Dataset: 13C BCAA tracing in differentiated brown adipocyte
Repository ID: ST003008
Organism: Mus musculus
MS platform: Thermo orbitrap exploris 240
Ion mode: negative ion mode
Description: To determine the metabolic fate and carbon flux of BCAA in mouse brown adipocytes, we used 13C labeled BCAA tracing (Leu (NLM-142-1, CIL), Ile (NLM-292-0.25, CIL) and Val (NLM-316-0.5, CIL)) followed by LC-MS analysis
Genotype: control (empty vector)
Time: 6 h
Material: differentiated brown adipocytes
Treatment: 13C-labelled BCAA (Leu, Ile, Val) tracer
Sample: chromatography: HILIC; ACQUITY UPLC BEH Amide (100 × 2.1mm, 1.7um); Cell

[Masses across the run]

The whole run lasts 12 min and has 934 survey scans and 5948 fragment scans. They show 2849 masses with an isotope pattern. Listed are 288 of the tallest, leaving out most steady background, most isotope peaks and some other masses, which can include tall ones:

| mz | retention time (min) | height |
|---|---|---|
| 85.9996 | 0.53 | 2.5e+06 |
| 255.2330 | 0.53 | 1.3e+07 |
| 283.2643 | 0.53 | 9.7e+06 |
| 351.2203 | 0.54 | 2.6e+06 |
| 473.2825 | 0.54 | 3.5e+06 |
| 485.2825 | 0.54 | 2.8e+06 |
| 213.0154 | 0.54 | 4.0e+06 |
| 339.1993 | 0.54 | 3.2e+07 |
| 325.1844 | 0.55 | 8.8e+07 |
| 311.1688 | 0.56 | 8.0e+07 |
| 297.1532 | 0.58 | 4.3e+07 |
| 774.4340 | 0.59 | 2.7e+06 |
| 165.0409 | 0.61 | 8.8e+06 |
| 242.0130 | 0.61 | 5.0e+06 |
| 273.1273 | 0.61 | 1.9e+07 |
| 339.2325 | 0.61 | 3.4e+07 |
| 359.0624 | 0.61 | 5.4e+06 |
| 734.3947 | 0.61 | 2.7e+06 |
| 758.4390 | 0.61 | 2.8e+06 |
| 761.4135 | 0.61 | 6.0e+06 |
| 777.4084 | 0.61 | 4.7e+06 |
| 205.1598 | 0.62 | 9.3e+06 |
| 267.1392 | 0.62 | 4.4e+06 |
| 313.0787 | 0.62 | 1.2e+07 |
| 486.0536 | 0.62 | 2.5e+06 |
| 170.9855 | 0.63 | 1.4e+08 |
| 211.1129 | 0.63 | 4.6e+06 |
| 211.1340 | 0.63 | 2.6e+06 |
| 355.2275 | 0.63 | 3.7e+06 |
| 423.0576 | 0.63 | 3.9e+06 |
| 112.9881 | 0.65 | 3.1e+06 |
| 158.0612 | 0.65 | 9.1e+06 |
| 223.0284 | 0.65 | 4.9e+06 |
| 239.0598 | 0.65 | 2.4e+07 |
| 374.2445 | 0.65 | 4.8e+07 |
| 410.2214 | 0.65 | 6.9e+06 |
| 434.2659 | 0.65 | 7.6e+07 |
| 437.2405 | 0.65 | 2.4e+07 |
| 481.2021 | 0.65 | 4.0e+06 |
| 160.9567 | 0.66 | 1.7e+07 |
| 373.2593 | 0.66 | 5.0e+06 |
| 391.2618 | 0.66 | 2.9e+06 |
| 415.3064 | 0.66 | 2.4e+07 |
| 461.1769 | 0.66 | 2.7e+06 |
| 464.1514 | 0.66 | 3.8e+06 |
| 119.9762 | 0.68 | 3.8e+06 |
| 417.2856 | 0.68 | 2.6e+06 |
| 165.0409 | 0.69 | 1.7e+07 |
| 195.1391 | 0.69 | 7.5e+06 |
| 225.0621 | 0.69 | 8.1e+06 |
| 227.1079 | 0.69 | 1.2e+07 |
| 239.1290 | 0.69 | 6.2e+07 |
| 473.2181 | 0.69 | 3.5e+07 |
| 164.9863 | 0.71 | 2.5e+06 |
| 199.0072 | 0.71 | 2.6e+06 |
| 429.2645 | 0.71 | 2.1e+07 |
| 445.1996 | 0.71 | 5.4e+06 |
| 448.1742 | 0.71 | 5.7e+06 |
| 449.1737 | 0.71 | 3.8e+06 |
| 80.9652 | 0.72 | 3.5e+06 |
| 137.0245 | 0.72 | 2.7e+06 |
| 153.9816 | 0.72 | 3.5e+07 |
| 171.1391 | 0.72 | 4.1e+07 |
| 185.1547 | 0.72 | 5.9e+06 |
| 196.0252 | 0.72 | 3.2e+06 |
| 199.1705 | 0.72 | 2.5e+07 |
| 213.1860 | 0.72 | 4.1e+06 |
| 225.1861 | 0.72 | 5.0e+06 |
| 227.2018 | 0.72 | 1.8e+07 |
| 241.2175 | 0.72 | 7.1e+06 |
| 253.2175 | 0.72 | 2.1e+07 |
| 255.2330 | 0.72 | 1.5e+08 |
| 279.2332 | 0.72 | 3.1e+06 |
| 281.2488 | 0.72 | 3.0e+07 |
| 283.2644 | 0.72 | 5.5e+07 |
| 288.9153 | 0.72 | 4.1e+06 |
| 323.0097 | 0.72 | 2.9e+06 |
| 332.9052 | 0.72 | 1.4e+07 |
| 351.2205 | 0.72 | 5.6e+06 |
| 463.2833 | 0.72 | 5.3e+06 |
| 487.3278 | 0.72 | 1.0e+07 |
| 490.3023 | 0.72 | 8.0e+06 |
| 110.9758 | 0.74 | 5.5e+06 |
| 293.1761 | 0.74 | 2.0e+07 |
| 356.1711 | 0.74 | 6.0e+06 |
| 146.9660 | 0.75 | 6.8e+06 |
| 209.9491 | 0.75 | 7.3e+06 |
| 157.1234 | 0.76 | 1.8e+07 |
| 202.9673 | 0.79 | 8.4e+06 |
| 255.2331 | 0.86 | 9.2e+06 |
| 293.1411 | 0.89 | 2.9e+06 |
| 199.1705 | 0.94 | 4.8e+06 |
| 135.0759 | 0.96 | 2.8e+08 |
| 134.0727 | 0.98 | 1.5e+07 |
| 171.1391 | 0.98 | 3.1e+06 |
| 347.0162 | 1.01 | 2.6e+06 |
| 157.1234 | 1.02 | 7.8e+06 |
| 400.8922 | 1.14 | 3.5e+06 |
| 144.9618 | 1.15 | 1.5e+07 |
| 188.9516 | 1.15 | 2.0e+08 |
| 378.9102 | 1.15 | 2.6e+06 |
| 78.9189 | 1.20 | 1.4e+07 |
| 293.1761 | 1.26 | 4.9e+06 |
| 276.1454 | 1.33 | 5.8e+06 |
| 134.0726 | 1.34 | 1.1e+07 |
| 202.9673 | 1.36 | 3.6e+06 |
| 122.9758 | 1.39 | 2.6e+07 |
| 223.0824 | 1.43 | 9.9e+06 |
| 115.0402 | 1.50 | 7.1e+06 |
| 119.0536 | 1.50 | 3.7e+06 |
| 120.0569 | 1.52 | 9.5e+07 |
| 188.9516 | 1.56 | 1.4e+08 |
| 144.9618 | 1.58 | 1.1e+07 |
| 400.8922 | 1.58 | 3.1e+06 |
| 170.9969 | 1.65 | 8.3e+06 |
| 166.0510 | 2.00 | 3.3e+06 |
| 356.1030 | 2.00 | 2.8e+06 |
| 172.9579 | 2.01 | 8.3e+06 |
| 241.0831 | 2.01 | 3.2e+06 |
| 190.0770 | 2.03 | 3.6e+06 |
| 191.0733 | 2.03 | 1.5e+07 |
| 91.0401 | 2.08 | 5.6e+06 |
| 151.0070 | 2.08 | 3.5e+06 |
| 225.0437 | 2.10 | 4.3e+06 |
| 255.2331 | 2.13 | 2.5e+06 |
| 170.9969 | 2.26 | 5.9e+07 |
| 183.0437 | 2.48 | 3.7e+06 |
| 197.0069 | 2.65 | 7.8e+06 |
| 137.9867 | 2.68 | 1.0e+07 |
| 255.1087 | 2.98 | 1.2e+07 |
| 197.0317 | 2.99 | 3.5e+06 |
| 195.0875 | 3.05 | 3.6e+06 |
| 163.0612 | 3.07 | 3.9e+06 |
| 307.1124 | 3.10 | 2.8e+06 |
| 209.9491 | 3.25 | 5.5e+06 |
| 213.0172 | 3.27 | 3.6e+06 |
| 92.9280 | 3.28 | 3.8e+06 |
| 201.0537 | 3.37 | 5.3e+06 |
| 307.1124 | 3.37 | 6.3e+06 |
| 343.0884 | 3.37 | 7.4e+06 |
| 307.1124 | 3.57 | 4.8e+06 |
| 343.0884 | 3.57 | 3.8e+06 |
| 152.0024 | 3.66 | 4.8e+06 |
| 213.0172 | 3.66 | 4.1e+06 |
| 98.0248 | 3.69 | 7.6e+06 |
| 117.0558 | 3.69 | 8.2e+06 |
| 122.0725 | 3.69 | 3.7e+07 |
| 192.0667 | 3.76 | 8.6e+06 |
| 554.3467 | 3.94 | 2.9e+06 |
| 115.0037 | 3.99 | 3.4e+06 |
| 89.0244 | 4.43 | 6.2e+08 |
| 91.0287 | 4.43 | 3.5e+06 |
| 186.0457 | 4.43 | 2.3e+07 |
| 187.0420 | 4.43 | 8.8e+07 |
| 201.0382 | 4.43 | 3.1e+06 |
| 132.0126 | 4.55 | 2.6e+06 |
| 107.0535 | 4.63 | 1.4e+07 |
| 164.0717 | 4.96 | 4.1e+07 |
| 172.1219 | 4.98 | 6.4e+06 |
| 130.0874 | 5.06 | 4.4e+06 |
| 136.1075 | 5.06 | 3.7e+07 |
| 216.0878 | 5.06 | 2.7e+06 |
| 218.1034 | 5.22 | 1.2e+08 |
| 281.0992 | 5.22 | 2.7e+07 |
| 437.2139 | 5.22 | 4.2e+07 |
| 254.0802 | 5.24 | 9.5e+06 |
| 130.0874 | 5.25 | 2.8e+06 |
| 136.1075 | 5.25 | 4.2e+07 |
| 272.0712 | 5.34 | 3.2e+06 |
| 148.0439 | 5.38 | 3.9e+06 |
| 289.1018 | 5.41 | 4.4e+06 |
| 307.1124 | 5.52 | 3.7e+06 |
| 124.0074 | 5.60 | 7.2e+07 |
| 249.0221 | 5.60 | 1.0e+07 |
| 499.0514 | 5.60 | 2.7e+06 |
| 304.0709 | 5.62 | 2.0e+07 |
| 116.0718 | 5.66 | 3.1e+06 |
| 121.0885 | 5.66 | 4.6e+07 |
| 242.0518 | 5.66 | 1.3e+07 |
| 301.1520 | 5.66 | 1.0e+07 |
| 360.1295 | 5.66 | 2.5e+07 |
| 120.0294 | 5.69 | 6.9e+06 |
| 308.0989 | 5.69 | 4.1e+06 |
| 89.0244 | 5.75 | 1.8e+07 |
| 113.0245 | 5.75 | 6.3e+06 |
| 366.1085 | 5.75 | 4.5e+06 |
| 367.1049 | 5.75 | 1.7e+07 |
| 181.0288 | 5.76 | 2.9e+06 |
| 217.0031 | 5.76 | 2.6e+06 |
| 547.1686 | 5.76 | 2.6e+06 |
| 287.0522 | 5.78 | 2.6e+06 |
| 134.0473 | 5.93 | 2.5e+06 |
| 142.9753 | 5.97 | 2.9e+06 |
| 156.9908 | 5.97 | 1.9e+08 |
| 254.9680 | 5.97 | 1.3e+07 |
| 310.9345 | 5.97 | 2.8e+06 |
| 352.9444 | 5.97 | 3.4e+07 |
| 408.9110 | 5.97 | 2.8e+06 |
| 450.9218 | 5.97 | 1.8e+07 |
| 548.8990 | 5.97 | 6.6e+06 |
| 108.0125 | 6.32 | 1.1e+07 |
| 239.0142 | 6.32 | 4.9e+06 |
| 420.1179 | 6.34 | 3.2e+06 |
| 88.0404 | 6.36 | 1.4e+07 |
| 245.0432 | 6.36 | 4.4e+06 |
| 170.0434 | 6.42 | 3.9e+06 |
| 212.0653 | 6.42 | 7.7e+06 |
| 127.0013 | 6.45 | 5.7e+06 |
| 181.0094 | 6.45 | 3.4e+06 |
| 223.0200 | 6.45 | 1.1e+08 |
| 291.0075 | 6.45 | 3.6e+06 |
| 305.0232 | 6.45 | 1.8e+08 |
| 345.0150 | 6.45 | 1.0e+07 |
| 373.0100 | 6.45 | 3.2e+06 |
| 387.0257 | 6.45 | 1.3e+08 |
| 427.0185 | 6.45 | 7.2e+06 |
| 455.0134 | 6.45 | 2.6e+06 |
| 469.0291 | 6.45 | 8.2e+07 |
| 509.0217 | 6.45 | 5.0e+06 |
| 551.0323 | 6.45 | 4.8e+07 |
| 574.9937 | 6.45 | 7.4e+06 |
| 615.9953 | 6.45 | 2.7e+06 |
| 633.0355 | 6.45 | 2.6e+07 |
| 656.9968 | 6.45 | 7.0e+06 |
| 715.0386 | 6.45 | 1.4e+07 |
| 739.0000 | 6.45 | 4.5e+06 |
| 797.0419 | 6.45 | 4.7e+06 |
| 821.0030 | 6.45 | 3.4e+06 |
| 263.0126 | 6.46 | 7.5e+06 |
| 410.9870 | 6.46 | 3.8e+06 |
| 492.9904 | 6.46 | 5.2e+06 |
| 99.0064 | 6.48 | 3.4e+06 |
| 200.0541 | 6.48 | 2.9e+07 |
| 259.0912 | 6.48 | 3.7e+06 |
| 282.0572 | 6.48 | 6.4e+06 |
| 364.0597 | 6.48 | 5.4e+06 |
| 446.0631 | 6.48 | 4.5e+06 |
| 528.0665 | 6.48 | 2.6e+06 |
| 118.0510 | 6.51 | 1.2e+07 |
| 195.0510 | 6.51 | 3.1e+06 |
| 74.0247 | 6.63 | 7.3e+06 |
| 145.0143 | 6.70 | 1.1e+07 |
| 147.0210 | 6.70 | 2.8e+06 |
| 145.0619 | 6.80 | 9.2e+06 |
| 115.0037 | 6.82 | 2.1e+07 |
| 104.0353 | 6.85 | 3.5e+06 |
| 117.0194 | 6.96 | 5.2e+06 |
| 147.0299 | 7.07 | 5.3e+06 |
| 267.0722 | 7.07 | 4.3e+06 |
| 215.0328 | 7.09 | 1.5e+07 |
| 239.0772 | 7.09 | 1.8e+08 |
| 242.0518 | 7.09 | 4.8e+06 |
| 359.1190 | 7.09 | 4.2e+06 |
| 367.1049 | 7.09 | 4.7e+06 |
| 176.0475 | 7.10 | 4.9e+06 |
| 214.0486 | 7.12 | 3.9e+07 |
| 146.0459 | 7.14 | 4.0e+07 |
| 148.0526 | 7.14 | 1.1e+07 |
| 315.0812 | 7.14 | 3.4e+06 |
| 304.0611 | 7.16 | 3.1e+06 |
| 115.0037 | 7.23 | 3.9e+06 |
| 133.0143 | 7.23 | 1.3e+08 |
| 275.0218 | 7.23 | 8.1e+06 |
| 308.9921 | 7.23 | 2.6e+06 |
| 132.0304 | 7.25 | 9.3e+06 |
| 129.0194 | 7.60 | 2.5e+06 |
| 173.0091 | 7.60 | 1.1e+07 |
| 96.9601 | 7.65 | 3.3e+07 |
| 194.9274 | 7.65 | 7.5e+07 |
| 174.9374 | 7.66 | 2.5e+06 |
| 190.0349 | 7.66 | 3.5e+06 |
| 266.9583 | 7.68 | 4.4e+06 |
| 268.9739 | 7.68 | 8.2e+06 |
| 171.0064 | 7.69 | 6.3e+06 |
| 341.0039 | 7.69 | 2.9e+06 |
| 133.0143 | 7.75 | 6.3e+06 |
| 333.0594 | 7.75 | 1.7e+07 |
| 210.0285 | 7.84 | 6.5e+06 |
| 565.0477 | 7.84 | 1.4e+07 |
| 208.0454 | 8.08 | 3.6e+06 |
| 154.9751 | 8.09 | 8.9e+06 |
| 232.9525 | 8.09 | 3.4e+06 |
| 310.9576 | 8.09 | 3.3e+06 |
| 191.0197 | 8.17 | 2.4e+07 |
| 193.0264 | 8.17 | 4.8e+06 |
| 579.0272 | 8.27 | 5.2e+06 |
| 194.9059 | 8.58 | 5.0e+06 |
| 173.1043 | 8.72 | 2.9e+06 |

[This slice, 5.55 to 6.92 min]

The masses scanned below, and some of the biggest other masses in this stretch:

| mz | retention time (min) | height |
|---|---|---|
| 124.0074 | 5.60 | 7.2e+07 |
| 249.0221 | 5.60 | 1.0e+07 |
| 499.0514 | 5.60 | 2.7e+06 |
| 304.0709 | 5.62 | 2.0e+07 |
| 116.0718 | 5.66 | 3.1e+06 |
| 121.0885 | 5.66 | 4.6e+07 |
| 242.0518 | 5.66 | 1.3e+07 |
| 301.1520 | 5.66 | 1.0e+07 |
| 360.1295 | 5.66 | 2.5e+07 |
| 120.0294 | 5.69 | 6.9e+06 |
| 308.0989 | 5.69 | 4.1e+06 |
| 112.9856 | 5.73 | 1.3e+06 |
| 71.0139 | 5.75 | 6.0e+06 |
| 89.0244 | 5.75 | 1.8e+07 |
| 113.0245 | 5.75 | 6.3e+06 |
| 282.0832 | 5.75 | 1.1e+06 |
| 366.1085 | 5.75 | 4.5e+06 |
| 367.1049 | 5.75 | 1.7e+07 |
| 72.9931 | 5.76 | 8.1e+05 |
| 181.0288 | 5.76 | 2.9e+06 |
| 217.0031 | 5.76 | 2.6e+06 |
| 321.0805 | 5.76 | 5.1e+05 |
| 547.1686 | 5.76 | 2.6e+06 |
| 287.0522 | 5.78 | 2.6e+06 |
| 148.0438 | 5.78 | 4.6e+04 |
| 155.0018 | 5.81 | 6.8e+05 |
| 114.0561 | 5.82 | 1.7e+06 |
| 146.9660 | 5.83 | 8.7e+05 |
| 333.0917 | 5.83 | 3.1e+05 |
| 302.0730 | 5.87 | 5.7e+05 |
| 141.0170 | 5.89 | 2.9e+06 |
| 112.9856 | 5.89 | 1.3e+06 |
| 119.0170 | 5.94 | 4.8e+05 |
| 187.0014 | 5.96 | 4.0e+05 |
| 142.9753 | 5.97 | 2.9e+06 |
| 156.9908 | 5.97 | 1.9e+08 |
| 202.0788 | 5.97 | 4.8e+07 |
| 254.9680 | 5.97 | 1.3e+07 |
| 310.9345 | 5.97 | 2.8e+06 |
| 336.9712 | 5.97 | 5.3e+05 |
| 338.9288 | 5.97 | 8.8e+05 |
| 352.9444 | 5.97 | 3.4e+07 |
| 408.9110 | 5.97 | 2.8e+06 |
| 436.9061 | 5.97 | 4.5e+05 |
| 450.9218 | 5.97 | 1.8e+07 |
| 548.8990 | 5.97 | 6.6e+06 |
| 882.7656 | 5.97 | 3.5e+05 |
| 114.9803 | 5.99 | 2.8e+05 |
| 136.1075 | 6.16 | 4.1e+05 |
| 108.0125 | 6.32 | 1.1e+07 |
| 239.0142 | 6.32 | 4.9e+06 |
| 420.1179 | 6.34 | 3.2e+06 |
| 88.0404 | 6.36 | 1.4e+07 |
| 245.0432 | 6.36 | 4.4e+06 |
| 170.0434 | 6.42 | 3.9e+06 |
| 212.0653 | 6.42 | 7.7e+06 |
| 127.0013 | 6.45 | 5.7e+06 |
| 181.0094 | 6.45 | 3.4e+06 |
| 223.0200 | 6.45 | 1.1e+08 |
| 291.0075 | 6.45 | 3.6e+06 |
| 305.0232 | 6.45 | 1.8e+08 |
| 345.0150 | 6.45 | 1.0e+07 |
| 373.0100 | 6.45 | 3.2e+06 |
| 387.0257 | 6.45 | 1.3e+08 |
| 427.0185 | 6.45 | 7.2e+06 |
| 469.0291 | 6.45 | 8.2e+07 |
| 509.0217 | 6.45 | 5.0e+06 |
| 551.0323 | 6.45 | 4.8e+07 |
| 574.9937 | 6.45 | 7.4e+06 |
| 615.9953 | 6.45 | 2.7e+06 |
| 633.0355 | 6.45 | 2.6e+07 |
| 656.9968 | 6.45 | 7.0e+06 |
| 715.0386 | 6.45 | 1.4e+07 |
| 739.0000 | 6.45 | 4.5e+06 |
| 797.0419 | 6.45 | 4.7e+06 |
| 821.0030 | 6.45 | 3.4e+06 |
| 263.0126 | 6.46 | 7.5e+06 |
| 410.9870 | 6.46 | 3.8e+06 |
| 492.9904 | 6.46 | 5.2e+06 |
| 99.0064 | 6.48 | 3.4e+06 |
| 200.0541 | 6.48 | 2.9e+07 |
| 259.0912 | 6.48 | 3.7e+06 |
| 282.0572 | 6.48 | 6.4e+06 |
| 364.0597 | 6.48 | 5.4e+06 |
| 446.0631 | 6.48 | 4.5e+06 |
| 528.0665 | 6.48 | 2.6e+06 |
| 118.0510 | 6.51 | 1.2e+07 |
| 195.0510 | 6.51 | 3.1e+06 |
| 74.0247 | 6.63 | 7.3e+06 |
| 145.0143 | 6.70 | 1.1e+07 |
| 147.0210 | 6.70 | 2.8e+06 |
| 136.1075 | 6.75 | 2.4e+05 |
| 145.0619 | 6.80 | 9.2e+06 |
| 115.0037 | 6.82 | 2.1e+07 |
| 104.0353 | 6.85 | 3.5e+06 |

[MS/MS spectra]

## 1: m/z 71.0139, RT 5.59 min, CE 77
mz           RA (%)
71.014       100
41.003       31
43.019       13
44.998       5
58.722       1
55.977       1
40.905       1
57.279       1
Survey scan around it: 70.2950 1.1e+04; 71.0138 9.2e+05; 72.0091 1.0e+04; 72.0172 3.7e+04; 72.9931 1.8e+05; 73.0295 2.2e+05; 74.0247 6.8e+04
Composition C3H3O2-; not identified further. May be an in-source fragment.
Peaks:
- 71.014 C3H3O2- (precursor)
- 44.998 CHO2- (C2H2 lost)
- 43.019 C2H3O- (CO lost)
- 41.003 C2HO- (CH2O lost)

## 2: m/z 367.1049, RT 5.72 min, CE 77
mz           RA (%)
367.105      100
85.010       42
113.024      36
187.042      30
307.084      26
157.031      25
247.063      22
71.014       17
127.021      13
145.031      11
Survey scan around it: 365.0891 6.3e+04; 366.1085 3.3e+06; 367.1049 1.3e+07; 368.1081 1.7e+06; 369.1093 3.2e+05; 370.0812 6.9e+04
Precursor loses C2H4O2 to 307.084, C6H12O6 to 187.042. By mass alone: 113.024 C5H5O3-, 71.014 C3H3O2-. Possible markers: 113.024 (hexuronic acid or hexose fragment).

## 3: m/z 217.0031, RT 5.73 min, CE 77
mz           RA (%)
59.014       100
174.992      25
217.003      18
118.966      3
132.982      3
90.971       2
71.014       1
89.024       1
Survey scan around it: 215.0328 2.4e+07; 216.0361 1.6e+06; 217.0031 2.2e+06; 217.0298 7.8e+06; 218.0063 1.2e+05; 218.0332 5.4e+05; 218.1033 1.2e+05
Formula candidates: C4H11O6P2- 0.15. By mass alone: 59.014 C2H3O2-. The spectrum may be mixed.

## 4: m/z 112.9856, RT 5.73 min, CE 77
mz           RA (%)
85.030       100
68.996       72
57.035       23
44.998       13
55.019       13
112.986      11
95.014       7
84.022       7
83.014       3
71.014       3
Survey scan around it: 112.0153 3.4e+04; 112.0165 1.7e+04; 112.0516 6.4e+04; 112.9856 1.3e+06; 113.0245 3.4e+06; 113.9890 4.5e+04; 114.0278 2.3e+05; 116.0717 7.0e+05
Composition C2F3O2-; not identified further. Some main peaks are unassigned, so the spectrum may be mixed. The spectrum may be mixed.

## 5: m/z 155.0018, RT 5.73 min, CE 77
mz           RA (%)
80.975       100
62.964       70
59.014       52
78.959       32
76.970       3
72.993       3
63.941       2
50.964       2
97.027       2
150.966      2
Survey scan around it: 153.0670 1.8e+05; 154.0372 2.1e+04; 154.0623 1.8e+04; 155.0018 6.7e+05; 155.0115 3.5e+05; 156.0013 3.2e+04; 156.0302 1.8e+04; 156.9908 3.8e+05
Likely inorganic or metal-containing ion.

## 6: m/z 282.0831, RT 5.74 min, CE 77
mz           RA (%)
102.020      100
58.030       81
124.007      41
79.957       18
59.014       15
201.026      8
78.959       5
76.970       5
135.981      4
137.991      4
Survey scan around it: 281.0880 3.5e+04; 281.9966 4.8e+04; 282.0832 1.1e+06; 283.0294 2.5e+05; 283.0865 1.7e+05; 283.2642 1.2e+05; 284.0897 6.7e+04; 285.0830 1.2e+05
Precursor loses C6H12O6 to 102.020. By mass alone: 102.020 C3H4NO3-, 59.014 C2H3O2-, 58.030 C2H4NO-.

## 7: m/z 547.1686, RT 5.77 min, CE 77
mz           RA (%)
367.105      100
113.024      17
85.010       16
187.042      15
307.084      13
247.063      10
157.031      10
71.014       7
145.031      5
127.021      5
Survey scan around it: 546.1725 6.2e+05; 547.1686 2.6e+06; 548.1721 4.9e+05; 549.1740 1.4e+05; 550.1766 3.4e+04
Precursor loses C6H12O6 to 367.105. By mass alone: 113.024 C5H5O3-, 71.014 C3H3O2-. Possible markers: 113.024 (hexuronic acid or hexose fragment).

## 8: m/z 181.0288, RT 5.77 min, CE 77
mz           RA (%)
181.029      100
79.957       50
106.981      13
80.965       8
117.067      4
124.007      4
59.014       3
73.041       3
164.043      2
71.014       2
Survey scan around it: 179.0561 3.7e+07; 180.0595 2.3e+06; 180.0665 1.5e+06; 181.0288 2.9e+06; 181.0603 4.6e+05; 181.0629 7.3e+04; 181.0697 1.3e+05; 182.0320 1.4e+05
[M-H]- of C4H10N2O4S, probably 2-[(2-aminoacetyl)amino]ethanesulfonic acid, NCC(=O)NCCS(=O)(=O)O. Likely class: Carboxylic acids and derivatives.
Structure candidates for C4H10N2O4S [M-H]-, most likely first:
- 2-[(2-aminoacetyl)amino]ethanesulfonic acid, NCC(=O)NCCS(=O)(=O)O, p=0.75
- none of these, p=0.25
Peaks:
- 181.029 C4H9N2O4S- (precursor)
- 124.007 C2H6NO3S- taurine
- 117.067 C4H9N2O2- (O2S lost)
- 106.981 C2H3O3S- (C2H6N2O lost)
- 80.965 HO3S- (C4H8N2O lost)
- 73.041 C2H5N2O- (C2H4O3S lost)
- 59.014 C2H3O2- (C2H6N2O2S lost)

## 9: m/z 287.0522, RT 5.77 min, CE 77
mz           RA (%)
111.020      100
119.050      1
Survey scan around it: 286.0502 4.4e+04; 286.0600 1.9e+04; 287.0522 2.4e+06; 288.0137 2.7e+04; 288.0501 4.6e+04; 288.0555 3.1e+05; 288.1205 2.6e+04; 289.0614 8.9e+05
Best ion formula, uncertain: C10H11N2O8-.
Structure candidates for C9H10N2O6 [M+HCOO]-, most likely first:
- uridine-5'-aldehyde, O=CC1OC(n2ccc(=O)[nH]c2=O)C(O)C1O, p=0.23
- none of these, p=0.77
Peaks:
- 111.020 C4H3N2O2- (C6H8O6 lost)

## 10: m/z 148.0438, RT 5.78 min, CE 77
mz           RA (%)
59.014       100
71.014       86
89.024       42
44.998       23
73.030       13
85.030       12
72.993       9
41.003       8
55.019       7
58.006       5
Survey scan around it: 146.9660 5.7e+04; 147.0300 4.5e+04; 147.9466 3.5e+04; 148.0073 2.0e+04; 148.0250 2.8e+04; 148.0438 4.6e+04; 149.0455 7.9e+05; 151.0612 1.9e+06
By mass alone: 85.030 C4H5O2-, 73.030 C3H5O2-, 71.014 C3H3O2-, 59.014 C2H3O2-, 55.019 C3H3O-, 41.003 C2HO-. The spectrum may be mixed.

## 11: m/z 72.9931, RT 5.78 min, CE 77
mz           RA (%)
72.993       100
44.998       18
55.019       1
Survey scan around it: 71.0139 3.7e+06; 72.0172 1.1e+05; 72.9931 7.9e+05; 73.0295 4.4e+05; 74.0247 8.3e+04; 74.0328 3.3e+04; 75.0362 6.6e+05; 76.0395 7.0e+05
[M-H]- of C2H2O3, probably glyoxylate, O=CC(=O)O.
Structure candidates for C2H2O3 [M-H]-, most likely first:
- glyoxylate, O=CC(=O)O, p=0.71
- 2,4-dioxabicyclo[1.1.0]butan-1-ol, OC12OC1O2, p=0.05
- 3-hydroxyoxiran-2-one, O=C1OC1O, p=0.05
- none of these, p=0.19
Peaks:
- 72.993 C2HO3- (precursor)
- 44.998 CHO2- (CO lost)

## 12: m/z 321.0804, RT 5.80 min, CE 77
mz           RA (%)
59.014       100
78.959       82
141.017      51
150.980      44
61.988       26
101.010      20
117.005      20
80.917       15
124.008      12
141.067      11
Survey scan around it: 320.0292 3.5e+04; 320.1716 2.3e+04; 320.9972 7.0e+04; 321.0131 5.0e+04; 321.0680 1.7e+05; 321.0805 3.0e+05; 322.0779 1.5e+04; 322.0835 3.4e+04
Precursor loses C6H12O6 to 141.017. By mass alone: 141.067 C6H9N2O2-, 59.014 C2H3O2-.

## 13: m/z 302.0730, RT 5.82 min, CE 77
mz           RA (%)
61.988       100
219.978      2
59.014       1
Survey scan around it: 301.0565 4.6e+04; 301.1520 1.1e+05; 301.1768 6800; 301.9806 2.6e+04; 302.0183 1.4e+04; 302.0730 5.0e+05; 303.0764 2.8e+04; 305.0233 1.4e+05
Best ion formula, uncertain: C8H16NO11-. Another ion of the same compound would help confirm this.

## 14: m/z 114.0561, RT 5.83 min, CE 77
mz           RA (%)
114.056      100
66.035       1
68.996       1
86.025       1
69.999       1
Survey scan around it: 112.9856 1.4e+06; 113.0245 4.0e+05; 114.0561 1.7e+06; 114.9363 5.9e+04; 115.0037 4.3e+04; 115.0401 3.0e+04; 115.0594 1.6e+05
C5H8NO2-; most likely C5H9NO2 as [M-H]-. No structure assigned.
Structure candidates for C5H9NO2 [M-H]-, most likely first:
- Pleurocybellaziridin, CC1(C)NC1C(=O)O, p=0.08
- N-Allylglycine, C=CCNCC(=O)O, p=0.05
- none of these, p=0.87
Peaks:
- 114.056 C5H8NO2- (precursor)
- 86.025 C3H4NO2- (C2H4 lost)
- 66.035 C4H4N- (CH4O2 lost)

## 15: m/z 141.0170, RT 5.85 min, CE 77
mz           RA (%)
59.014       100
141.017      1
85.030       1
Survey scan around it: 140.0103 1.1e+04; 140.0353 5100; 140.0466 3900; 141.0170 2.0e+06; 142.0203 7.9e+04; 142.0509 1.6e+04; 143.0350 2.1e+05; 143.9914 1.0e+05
Probably not a sample metabolite as such: salt cluster ion, C4H6O4Na-.

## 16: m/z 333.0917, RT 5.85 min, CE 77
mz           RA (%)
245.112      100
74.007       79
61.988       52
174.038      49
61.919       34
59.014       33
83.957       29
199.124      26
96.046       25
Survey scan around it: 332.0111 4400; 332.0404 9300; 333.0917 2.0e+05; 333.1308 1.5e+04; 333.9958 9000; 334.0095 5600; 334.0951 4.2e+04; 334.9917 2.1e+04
Best ion formula, uncertain: C16H17N2O4S-. A better scan would help confirm this.
Peaks:
- 245.112 C14H17N2S- (C2O4 lost)
- 199.124 C13H15N2- (C3H2O4S lost)
- 174.038 C10H8NS- (C6H9NO4 lost)
- 96.046 C5H6NO-
- 74.007 C2H4NS-
- 59.014 C2H3O2-

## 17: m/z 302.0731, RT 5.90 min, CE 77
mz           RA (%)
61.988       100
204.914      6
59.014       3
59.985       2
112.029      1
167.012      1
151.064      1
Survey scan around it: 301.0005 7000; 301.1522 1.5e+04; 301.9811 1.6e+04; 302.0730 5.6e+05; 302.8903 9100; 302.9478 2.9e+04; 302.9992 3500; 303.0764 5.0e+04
Best ion formula, uncertain: C8H16NO11-. Another ion of the same compound would help confirm this.

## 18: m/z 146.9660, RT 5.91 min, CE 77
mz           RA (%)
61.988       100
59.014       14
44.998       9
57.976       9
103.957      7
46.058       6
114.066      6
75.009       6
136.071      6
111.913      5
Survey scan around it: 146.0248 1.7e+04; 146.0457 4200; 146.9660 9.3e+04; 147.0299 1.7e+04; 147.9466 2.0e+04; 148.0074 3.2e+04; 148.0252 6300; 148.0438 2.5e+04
No confident match or formula.

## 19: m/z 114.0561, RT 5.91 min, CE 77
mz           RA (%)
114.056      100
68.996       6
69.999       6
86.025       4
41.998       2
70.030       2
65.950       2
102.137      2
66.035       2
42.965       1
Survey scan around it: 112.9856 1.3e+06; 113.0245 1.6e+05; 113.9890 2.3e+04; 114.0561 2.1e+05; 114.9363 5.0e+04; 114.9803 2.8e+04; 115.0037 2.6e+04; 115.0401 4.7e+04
Composition C5H8NO2-; not identified further.

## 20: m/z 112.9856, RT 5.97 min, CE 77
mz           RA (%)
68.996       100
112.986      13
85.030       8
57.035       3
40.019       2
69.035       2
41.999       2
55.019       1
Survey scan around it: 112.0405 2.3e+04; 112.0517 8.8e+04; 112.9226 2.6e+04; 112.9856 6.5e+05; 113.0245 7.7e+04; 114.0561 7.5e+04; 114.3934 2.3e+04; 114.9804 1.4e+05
[M-H]- of C2HF3O2, probably Trifluoroacetic acid, O=C(O)C(F)(F)F. Likely class: Carboxylic acids and derivatives.
Structure candidates for C2HF3O2 [M-H]-, most likely first:
- Trifluoroacetic acid, O=C(O)C(F)(F)F, p=0.82
- none of these, p=0.18
Peaks:
- 112.986 C2F3O2- (precursor)
- 68.996 CF3- (CO2 lost)

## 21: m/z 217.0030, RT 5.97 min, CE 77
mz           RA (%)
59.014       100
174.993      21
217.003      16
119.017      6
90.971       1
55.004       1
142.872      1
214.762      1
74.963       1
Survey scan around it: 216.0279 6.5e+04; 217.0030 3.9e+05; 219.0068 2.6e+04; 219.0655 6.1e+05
Formula candidates: C4H11O6P2- 0.21. Precursor loses C2H2O to 174.993. By mass alone: 59.014 C2H3O2-.

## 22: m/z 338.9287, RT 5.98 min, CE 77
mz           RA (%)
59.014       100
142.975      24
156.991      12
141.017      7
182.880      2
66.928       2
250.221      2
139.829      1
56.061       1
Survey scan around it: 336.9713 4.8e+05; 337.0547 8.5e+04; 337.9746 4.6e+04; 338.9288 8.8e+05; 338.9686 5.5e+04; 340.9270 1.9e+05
Probably not a sample metabolite as such: salt cluster ion, C5H10O10PK2-.

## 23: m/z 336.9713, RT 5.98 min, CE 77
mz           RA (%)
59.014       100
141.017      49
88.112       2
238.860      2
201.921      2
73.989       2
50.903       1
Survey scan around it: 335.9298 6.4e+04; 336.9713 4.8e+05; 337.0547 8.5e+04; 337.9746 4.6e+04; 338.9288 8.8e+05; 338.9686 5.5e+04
Probably not a sample metabolite as such: salt cluster ion, C6H12O10PNaK-.

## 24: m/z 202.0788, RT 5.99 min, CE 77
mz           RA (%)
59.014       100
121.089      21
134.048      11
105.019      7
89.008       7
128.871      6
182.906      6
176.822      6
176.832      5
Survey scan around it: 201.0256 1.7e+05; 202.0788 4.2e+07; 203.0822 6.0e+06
Unknown.

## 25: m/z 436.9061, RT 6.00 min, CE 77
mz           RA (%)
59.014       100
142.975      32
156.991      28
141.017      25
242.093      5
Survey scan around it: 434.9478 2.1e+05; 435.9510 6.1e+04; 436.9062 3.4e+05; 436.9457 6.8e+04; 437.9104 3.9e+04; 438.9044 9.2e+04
Probably not a sample metabolite as such: salt cluster ion, C5H7O14PNa5-.

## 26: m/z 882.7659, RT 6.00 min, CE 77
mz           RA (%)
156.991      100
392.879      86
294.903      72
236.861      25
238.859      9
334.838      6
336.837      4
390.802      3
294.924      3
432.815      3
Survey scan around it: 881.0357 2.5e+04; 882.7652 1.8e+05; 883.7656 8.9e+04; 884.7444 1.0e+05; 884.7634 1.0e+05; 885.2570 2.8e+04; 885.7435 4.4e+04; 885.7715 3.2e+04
Probably not a sample metabolite as such: salt cluster ion, C12H12O24ClNa10K2-.

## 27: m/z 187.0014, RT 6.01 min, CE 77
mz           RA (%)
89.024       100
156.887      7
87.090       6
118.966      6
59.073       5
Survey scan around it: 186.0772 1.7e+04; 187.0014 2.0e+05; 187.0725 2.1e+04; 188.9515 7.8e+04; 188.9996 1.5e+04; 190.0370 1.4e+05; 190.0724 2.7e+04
Formula candidates: C3H8O7P- 0.65. The first would be C3H9O7P as [M-H]-. Precursor loses H3PO4 to 89.024. By mass alone: 89.024 C3H5O3-. Possible markers: 89.024 (lactate).

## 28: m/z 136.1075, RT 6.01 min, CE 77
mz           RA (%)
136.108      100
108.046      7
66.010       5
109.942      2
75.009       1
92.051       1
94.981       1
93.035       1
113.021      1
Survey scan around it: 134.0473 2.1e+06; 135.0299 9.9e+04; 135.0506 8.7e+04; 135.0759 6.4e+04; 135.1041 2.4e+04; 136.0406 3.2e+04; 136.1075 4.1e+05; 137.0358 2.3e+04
Unassigned.

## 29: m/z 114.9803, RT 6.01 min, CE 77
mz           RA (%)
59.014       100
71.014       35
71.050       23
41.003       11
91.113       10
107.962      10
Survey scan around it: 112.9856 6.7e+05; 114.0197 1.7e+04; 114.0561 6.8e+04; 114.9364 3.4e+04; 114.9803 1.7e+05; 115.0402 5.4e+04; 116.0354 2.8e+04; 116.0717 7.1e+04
Not annotated.

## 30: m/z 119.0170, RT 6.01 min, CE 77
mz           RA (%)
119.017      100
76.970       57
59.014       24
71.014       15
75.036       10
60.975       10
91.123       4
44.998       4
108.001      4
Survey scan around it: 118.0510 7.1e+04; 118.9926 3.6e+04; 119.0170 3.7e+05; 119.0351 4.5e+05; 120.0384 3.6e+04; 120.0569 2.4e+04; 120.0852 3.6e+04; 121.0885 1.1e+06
Likely inorganic or metal-containing ion. A better scan would help confirm this. The spectrum may be mixed.

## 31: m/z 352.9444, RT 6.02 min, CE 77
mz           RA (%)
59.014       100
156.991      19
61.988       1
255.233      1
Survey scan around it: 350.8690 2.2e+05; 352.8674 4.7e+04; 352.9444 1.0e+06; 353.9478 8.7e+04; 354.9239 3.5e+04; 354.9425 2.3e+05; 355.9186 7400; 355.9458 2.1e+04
Probably not a sample metabolite as such: salt cluster ion, C6H12O10PK2-.

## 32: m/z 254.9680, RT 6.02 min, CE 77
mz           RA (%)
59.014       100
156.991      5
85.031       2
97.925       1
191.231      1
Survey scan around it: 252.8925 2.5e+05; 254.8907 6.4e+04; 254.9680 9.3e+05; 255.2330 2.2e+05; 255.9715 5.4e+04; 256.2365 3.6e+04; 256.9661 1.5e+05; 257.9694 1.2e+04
Probably not a sample metabolite as such: salt cluster ion, C6H9O6K2-.

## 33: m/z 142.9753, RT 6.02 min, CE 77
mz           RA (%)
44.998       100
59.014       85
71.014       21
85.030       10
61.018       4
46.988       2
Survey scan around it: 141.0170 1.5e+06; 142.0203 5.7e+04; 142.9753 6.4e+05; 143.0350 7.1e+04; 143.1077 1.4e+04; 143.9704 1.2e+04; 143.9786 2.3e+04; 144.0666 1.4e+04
Probably not a sample metabolite as such: salt cluster ion, C3H4O4K-.

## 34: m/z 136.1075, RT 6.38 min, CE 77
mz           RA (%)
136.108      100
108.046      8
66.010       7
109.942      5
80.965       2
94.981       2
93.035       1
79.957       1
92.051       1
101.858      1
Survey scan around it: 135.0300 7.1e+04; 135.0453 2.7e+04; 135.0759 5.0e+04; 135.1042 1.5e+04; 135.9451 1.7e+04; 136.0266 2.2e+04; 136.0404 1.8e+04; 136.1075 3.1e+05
Unknown.

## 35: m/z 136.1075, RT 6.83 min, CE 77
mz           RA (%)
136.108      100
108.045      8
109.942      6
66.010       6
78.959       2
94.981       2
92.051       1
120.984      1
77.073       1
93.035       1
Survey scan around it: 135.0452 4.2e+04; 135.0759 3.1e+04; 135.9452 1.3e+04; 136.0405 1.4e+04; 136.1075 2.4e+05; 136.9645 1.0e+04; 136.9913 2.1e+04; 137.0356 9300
Unassigned.

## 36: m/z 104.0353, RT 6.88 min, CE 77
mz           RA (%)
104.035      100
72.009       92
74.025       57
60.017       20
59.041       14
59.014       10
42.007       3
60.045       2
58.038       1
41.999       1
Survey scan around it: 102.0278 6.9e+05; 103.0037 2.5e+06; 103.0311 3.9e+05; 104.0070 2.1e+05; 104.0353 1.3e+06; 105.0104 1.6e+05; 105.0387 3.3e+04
[M-H]- of C3H7NO3, probably SERINE, NC(CO)C(=O)O. Likely class: Carboxylic acids and derivatives.
Structure candidates for C3H7NO3 [M-H]-, most likely first:
- SERINE, NC(CO)C(=O)O, p=0.88
- none of these, p=0.12
Peaks:
- 104.035 C3H6NO3- (precursor)
- 74.025 C2H4NO2- glycinate
- 72.009 C2H2NO2- (CH4O lost)
- 59.014 C2H3O2- acetate or sugar cross-ring ion

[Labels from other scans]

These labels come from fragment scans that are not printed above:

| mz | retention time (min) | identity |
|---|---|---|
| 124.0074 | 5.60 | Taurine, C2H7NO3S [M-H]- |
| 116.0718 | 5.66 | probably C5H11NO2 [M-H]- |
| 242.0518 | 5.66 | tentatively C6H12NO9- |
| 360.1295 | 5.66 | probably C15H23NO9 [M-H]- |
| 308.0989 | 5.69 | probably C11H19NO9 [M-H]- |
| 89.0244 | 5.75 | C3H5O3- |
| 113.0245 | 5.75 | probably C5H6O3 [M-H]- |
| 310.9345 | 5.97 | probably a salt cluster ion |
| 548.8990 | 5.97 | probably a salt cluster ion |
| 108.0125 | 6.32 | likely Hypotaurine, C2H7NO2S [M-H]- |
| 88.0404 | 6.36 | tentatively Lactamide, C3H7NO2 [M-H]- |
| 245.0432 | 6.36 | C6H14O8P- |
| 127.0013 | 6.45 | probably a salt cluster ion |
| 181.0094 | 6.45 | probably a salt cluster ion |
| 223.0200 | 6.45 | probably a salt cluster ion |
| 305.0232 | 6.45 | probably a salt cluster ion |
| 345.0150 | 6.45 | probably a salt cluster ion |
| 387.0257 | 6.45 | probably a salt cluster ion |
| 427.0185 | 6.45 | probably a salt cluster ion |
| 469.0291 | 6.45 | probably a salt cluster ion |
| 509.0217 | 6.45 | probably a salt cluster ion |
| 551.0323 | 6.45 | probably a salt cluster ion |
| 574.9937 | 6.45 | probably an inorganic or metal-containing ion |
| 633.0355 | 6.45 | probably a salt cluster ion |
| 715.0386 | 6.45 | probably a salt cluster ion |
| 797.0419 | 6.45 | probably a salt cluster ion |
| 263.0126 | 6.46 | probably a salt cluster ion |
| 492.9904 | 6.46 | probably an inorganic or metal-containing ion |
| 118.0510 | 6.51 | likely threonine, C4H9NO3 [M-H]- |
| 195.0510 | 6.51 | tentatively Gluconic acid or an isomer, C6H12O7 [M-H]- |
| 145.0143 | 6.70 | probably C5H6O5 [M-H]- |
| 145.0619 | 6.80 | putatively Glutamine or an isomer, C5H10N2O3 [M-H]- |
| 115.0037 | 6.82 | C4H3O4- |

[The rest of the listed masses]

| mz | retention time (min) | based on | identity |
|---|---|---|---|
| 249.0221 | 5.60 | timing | probably [2M-H]- of the molecule that gives 124.0074 (Taurine) |
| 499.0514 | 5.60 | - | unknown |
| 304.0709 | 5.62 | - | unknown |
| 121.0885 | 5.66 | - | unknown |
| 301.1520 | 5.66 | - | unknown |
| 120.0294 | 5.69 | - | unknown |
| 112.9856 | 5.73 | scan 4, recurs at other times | probably C2F3O2- (the spectrum may be mixed) (perhaps background, or a peak's tail) |
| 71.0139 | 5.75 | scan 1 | C3H3O2- |
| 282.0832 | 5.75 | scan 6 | unknown |
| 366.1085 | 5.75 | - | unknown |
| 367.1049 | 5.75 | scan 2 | unknown |
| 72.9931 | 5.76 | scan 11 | likely glyoxylate, C2H2O3 [M-H]- |
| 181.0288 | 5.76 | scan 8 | likely 2-[(2-aminoacetyl)amino]ethanesulfonic acid, C4H10N2O4S [M-H]- |
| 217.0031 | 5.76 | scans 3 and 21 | unknown |
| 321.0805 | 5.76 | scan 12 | unknown |
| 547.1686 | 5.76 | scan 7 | unknown |
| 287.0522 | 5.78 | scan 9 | tentatively C10H11N2O8- |
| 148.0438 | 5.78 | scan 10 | unknown |
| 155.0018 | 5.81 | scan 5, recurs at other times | probably an inorganic or metal-containing ion (perhaps background, or a peak's tail) |
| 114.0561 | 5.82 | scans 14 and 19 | probably C5H9NO2 [M-H]- |
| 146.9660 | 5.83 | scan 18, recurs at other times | unknown (perhaps background, or a peak's tail) |
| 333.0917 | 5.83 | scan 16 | tentatively C16H17N2O4S- |
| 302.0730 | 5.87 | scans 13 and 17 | tentatively C8H16NO11- |
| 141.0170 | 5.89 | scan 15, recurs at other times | probably a salt cluster ion (perhaps background, or a peak's tail) |
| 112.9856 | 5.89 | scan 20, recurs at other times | likely Trifluoroacetic acid, C2HF3O2 [M-H]-, usually a lab contaminant (perhaps background, or a peak's tail) |
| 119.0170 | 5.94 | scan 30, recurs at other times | probably an inorganic or metal-containing ion (perhaps background, or a peak's tail) |
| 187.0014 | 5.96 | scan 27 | unknown |
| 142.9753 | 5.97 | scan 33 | probably a salt cluster ion |
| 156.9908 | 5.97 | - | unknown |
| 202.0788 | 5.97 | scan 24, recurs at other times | unknown (perhaps background, or a peak's tail) |
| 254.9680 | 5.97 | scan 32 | probably a salt cluster ion |
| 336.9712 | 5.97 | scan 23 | probably a salt cluster ion |
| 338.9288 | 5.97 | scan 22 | probably a salt cluster ion |
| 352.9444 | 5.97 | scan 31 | probably a salt cluster ion |
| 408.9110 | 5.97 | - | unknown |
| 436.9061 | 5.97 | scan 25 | probably a salt cluster ion |
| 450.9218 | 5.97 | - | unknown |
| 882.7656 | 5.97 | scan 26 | probably a salt cluster ion |
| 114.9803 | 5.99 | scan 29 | unknown |
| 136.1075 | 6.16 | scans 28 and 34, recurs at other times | unknown (perhaps background, or a peak's tail) |
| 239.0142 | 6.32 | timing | probably [2M+Na-2H]- of the molecule that gives 108.0125 (likely Hypotaurine) |
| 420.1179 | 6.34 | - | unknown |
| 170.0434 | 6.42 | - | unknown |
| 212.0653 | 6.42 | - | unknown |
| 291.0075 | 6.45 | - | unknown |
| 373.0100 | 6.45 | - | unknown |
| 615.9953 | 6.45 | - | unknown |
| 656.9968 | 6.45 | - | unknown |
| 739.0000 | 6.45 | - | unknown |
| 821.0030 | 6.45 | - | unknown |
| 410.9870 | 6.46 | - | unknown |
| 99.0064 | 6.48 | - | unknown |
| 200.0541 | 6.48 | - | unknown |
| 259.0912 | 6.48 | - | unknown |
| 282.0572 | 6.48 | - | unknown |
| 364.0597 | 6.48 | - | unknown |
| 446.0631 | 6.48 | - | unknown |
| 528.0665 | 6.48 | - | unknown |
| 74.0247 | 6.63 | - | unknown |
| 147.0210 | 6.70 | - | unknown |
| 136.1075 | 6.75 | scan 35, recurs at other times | unknown (perhaps background, or a peak's tail) |
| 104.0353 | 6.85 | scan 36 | likely SERINE, C3H7NO3 [M-H]- |

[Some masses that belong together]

- At 5.60 min, 2 masses probably come from one molecule, Taurine (C2H7NO3S): 124.0074 [M-H]- and 249.0221 [2M-H]-.
- At 6.32 min, 2 masses probably come from one molecule, likely Hypotaurine (C2H7NO2S): 108.0125 [M-H]- and 239.0142 [2M+Na-2H]-.